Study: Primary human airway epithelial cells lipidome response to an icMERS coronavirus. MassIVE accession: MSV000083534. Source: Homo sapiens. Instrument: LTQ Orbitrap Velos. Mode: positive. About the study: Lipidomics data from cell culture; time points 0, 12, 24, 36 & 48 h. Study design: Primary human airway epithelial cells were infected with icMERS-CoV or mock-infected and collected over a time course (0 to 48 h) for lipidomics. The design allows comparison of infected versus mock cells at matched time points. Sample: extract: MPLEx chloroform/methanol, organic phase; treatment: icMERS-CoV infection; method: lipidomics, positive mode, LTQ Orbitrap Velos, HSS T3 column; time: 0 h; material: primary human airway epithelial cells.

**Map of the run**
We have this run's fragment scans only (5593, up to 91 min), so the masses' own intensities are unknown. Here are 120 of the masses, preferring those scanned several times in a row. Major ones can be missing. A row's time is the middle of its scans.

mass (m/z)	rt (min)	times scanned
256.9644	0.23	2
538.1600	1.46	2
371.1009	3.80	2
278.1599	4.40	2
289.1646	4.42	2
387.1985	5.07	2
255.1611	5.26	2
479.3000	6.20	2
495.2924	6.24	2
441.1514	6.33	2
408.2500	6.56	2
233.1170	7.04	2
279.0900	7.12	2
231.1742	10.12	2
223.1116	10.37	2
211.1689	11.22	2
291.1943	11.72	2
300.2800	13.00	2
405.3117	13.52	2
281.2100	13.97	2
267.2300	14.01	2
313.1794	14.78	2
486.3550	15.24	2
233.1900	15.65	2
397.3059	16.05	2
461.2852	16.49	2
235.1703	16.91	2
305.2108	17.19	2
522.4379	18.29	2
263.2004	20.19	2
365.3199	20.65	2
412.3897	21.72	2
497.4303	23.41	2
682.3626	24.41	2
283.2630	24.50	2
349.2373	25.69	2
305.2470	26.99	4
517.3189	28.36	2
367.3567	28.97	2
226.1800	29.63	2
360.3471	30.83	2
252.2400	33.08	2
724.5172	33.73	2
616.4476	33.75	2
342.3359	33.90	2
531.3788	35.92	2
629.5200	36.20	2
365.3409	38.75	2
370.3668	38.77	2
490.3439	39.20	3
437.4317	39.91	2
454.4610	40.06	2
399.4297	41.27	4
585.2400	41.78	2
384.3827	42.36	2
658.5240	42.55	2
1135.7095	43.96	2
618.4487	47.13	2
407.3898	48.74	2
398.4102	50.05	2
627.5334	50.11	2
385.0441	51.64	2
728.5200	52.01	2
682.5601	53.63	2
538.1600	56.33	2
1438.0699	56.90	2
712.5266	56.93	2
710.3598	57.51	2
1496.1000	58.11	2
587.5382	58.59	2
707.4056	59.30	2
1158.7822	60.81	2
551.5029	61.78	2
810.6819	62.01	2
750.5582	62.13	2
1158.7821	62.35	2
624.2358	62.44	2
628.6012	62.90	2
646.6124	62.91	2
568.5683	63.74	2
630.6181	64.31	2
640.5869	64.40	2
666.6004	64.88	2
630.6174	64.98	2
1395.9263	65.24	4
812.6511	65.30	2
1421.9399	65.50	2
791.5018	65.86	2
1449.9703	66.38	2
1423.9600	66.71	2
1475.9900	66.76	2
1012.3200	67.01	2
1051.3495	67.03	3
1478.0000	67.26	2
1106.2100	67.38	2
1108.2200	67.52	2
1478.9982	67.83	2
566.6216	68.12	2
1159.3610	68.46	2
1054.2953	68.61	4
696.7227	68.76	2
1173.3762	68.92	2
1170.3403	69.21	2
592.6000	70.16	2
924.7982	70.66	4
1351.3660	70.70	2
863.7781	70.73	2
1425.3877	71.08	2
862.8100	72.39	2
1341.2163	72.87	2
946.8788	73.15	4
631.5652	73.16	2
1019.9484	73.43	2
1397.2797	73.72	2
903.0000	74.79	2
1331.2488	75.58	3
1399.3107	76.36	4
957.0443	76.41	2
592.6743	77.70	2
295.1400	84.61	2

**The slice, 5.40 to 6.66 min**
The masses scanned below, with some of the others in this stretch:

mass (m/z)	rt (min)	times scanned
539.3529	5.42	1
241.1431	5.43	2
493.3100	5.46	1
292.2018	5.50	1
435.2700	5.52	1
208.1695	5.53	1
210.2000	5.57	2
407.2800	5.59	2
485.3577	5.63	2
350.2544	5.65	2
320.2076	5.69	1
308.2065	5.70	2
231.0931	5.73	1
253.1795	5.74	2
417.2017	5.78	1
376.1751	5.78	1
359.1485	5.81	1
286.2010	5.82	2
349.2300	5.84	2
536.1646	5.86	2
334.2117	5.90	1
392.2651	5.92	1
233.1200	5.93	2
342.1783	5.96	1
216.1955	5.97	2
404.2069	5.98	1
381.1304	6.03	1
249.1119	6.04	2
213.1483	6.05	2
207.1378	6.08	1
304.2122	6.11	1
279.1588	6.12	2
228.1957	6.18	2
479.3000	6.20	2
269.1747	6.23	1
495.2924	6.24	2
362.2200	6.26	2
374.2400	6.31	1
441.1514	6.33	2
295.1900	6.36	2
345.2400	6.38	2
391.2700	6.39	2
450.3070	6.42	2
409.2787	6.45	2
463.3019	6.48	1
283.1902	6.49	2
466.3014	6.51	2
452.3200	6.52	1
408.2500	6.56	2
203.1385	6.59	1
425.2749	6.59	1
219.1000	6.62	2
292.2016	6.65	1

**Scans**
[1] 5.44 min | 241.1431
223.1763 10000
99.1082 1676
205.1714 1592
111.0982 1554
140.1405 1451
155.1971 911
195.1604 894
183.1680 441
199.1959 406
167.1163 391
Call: Tentative composition C13H21O4+. This scan alone may not settle the call. Some main peaks are unassigned, so the spectrum may be mixed.

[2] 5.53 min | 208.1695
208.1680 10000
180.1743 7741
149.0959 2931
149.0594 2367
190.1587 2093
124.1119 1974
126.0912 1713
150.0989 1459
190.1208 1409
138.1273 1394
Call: The ion is C13H22NO+.

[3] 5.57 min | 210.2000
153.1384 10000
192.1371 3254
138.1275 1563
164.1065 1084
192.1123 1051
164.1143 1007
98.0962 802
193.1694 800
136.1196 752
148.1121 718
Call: No confident formula. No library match.

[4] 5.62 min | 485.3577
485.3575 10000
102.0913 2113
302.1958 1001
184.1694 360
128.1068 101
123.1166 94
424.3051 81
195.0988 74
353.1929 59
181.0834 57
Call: [M+H]+ of C26H48N2O6, probably CC1(C)CC(OC(=O)CCC(=O)OC2CC(C)(C)N(CCO)C(C)(C)C2)CC(C)(C)N1CCO.
Candidates for C26H48N2O6 [M+H]+, with the chance of each:
CC1(C)CC(OC(=O)CCC(=O)OC2CC(C)(C)N(CCO)C(C)(C)C2)CC(C)(C)N1CCO 71%
CCON1C(C)(C)CC(OC(=O)CCC(=O)OC2CC(C)(C)N(OCC)C(C)(C)C2)CC1(C)C 4%
not listed 25%

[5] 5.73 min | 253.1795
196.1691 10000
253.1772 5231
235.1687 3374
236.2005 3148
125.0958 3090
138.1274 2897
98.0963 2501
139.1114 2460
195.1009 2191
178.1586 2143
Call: Precursor loses H2O to 235.1687. C15H25O3+; most likely C15H24O3 as [M+H]+. No structure assigned.

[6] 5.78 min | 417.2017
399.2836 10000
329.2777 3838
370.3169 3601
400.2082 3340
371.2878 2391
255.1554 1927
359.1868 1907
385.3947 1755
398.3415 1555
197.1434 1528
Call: Tentative composition C22H29N2O6+. Another ion of the same compound would help confirm this. Some main peaks are unassigned, so the spectrum may be mixed.

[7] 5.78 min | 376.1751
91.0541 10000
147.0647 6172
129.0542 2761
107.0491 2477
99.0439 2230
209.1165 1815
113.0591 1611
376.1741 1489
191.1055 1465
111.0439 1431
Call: C20H26NO6+; most likely C20H22O6 as [M+NH4]+. No structure assigned.

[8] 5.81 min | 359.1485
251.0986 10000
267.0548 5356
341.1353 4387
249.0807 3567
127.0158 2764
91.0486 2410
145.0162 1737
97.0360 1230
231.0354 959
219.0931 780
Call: The ion is C20H23O6+. Another ion of the same compound would help confirm this. Some main peaks are unassigned, so the spectrum may be mixed.

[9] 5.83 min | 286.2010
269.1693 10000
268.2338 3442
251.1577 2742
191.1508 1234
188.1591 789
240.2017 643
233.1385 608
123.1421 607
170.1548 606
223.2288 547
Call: Tentative composition C15H28NO4+. Some main peaks are unassigned, so the spectrum may be mixed.

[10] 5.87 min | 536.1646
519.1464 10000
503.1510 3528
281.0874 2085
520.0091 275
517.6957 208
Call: Likely siloxane background ion. This scan alone may not settle the call.

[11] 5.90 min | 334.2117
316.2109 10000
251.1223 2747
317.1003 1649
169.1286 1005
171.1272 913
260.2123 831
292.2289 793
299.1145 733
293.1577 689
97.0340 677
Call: Tentative composition C18H28N3O3+. This scan alone may not settle the call.

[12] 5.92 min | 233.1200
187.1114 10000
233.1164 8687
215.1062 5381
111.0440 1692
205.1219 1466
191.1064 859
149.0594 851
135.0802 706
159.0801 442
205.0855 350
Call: No confident formula. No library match.

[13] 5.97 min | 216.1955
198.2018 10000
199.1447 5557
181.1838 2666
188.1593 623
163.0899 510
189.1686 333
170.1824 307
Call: Tentative composition C12H26NO2+. Some main peaks are unassigned, so the spectrum may be mixed.

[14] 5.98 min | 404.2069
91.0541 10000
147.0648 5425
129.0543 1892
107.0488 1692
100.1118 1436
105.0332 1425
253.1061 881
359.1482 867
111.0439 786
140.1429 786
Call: The ion is C22H30NO6+.

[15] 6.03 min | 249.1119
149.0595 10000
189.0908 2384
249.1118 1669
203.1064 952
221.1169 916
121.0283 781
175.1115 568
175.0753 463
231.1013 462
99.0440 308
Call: The ion is C14H17O4+.

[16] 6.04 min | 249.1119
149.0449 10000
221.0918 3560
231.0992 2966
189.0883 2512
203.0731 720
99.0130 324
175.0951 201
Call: The ion is C14H17O4+. This scan alone may not settle the call. Some main peaks are unassigned, so the spectrum may be mixed.

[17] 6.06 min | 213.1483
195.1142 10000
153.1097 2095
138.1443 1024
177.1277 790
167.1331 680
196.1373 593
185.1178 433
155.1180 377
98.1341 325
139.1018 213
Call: The ion is C12H21O3+. This scan alone may not settle the call. Some main peaks are unassigned, so the spectrum may be mixed.

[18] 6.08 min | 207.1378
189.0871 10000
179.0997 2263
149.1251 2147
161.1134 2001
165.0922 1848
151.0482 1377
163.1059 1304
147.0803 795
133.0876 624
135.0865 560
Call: Tentative composition C13H19O2+. This scan alone may not settle the call. Some main peaks are unassigned, so the spectrum may be mixed.

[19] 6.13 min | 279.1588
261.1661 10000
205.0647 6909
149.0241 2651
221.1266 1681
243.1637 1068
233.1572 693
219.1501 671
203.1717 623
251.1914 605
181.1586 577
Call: The ion is C16H23O4+. This scan alone may not settle the call. Some main peaks are unassigned, so the spectrum may be mixed.

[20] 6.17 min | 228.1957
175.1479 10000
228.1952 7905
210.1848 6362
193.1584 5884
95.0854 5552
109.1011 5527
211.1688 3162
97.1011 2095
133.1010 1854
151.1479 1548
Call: The ion is C13H26NO2+. Class: Fatty Acyls.

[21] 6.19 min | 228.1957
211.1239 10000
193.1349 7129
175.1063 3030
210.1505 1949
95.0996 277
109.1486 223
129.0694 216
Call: The ion is C13H26NO2+. This scan alone may not settle the call. Some main peaks are unassigned, so the spectrum may be mixed.

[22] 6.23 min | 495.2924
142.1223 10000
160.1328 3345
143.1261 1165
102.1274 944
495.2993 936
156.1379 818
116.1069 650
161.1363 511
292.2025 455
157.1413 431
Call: Low-mass fragments fit 142.1223 C8H16NO+, 116.1069 C6H14NO+, 102.1274 C6H16N+. No confident formula. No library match.

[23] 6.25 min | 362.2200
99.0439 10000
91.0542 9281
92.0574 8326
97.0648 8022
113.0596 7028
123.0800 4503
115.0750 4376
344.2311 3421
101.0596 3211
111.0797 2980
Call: Low-mass fragments fit 113.0596 C6H9O2+, 101.0596 C5H9O2+, 99.0439 C5H7O2+, 97.0648 C6H9O+, 91.0542 C7H7+. Often a marker: 91.0542 (benzyl or tropylium); isomers are possible. No confident formula. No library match.

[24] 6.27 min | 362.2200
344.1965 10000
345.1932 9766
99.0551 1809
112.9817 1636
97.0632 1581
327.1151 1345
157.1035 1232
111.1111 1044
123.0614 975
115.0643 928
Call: Precursor loses NH3 to 345.1932. Low-mass fragments fit 99.0551 C4H7N2O+. No confident formula. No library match.

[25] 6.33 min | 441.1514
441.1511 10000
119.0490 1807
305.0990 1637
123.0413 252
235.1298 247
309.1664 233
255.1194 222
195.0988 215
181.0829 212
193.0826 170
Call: C22H26NaO8+; most likely C22H26O8 as [M+Na]+. No structure assigned.
Candidates for C22H26O8 [M+Na]+, with the chance of each:
Cc1ccc(C(=O)OCC(O)C(O)C(O)C(O)COC(=O)c2ccc(C)cc2)cc1 (in silico) 13%
O=C(Cc1ccccc1)OCC(O)C(O)C(O)C(O)COC(=O)Cc1ccccc1 3%
not listed 84%

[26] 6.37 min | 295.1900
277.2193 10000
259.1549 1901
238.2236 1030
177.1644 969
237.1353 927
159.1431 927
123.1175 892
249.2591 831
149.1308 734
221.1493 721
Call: The ion is C17H27O4+. This scan alone may not settle the call. Some main peaks are unassigned, so the spectrum may be mixed.

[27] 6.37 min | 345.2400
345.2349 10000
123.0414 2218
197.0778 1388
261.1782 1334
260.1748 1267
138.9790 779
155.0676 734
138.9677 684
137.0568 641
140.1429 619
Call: Low-mass fragments fit 140.1429 C9H18N+. No confident formula. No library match.

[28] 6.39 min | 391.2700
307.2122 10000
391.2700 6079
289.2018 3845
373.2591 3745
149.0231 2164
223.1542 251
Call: C21H35N4O3+; most likely C21H34N4O3 as [M+H]+. No structure assigned.
Candidates for C21H34N4O3 [M+H]+, with the chance of each:
CCCCC(=O)Nc1cc(NC(=O)CCCC)c(NC(=O)CCCC)cc1N (in silico) 13%
CC(C)(C)C(=O)Nc1cc(NC(=O)C(C)(C)C)c(NC(=O)C(C)(C)C)cc1N (in silico) 5%
not listed 82%

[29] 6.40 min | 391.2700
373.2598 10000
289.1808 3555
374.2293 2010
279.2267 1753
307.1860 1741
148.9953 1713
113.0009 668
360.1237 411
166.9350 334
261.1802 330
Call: Precursor loses H2O to 373.2598. C21H35N4O3+; most likely C21H34N4O3 as [M+H]+. No structure assigned. This scan alone may not settle the call.
Candidates for C21H34N4O3 [M+H]+, with the chance of each:
CCCCC(=O)Nc1cc(NC(=O)CCCC)c(NC(=O)CCCC)cc1N (in silico) 11%
CC(C)(C)C(=O)Nc1cc(NC(=O)C(C)(C)C)c(NC(=O)C(C)(C)C)cc1N (in silico) 5%
not listed 84%

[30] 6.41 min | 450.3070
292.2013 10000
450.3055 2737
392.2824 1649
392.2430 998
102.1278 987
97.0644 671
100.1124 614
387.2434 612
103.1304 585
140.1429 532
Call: Low-mass fragments fit 140.1429 C9H18N+, 102.1278 C6H16N+, 100.1124 C6H14N+. No confident formula. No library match.

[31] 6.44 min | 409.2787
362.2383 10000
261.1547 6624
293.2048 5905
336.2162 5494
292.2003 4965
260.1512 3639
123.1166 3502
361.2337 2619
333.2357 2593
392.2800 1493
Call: Low-mass fragments fit 123.1166 C9H15+. No confident formula. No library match.

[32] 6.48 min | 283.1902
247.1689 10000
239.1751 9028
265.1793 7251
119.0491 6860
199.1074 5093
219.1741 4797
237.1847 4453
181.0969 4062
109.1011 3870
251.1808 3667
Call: Precursor loses H2O to 265.1793, 2 H2O to 247.1689, CH2O2 to 237.1847, CH2O2 + H2O to 219.1741. Tentative composition C16H27O4+.

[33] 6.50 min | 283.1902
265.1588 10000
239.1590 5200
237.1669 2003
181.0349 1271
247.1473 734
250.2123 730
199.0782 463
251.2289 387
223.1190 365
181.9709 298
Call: Tentative composition C16H27O4+. This scan alone may not settle the call. Some main peaks are unassigned, so the spectrum may be mixed.

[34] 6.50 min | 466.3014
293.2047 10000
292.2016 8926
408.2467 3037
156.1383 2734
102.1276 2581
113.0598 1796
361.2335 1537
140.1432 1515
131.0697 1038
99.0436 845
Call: Low-mass fragments fit 156.1383 C9H18NO+, 140.1432 C9H18N+, 113.0598 C6H9O2+, 102.1276 C6H16N+. No confident formula. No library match.

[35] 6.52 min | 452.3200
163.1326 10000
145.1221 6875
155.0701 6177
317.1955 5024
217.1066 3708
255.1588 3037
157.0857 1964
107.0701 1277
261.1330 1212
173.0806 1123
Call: [M+NH4]+ of C22H42O8: Bis[2-(2-butoxyethoxy)ethyl] hexandioate, CCCCOCCOCCOC(=O)CCCCC(=O)OCCOCCOCCCC, or an isomer much like it.
Candidates for C22H42O8 [M+NH4]+, with the chance of each:
Bis[2-(2-butoxyethoxy)ethyl] hexandioate, CCCCOCCOCCOC(=O)CCCCC(=O)OCCOCCOCCCC 36%
bis[2-[2-(2-methylpropoxy)ethoxy]ethyl] hexanedioate, CC(C)COCCOCCOC(=O)CCCCC(=O)OCCOCCOCC(C)C 7%
bis[2-(2-butoxyethoxy)ethyl] 3-methylpentanedioate, CCCCOCCOCCOC(=O)CC(C)CC(=O)OCCOCCOCCCC 3%
not listed 54%

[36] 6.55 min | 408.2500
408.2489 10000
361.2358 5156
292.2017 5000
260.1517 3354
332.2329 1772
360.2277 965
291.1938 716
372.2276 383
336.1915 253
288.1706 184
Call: Tentative formulas, best first: C21H34N3O5+, score 0.37. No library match.

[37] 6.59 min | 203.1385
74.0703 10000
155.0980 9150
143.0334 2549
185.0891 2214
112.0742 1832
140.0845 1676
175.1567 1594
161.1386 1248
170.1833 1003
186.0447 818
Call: Precursor loses C3H9NO2 to 112.0742. No confident formula. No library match.

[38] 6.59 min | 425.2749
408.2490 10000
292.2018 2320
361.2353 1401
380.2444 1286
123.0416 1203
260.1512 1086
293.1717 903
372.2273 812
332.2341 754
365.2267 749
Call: The ion is best explained as C21H37N4O5+.

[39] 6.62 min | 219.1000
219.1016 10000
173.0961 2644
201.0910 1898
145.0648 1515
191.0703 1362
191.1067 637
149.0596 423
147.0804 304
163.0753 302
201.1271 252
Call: The ion is C13H15O3+.

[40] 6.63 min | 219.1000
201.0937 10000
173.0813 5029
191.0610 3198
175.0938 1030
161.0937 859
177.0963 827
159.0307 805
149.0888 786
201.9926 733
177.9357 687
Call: The ion is C13H15O3+. This scan alone may not settle the call. Some main peaks are unassigned, so the spectrum may be mixed.

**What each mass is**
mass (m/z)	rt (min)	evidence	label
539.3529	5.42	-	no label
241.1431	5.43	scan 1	tentatively C13H21O4+ (the spectrum may be mixed)
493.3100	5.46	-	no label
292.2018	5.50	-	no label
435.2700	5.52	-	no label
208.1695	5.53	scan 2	C13H22NO+
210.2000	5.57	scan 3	no label
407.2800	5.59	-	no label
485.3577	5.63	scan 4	likely CC1(C)CC(OC(=O)CCC(=O)OC2CC(C)(C)N(CCO)C(C)(C)C2)CC(C)(C)N1CCO, C26H48N2O6 [M+H]+, usually a lab contaminant
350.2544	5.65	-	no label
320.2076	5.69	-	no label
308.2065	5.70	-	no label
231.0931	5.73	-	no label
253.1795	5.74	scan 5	probably C15H24O3 [M+H]+
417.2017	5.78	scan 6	tentatively C22H29N2O6+ (the spectrum may be mixed)
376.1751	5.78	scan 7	probably C20H22O6 [M+NH4]+
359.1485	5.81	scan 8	probably C20H23O6+ (the spectrum may be mixed)
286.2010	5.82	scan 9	tentatively C15H28NO4+ (the spectrum may be mixed)
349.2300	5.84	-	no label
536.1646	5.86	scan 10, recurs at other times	probably a siloxane background ion (perhaps background, or a peak's tail)
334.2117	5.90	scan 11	tentatively C18H28N3O3+
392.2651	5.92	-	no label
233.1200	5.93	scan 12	no label
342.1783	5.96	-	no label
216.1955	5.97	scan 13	tentatively C12H26NO2+ (the spectrum may be mixed)
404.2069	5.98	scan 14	C22H30NO6+
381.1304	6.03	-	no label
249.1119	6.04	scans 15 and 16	C14H17O4+
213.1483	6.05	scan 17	probably C12H21O3+ (the spectrum may be mixed)
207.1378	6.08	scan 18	tentatively C13H19O2+ (the spectrum may be mixed)
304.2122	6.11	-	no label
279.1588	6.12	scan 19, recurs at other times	probably C16H23O4+ (the spectrum may be mixed) (perhaps background, or a peak's tail)
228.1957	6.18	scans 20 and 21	C13H26NO2+
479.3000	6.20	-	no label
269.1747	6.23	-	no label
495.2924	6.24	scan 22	no label
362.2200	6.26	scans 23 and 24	no label
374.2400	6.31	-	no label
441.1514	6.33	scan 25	probably C22H26O8 [M+Na]+
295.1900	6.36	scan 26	probably C17H27O4+ (the spectrum may be mixed)
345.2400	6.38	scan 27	no label
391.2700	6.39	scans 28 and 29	probably C21H34N4O3 [M+H]+
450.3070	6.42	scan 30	no label
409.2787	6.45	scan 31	no label
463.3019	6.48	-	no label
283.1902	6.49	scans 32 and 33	tentatively C16H27O4+
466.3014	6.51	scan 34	no label
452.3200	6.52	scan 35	Bis[2-(2-butoxyethoxy)ethyl] hexandioate or an isomer, C22H42O8 [M+NH4]+, usually a lab contaminant
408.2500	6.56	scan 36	no label
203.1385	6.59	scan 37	no label
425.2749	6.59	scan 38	C21H37N4O5+
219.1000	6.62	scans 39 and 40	C13H15O3+
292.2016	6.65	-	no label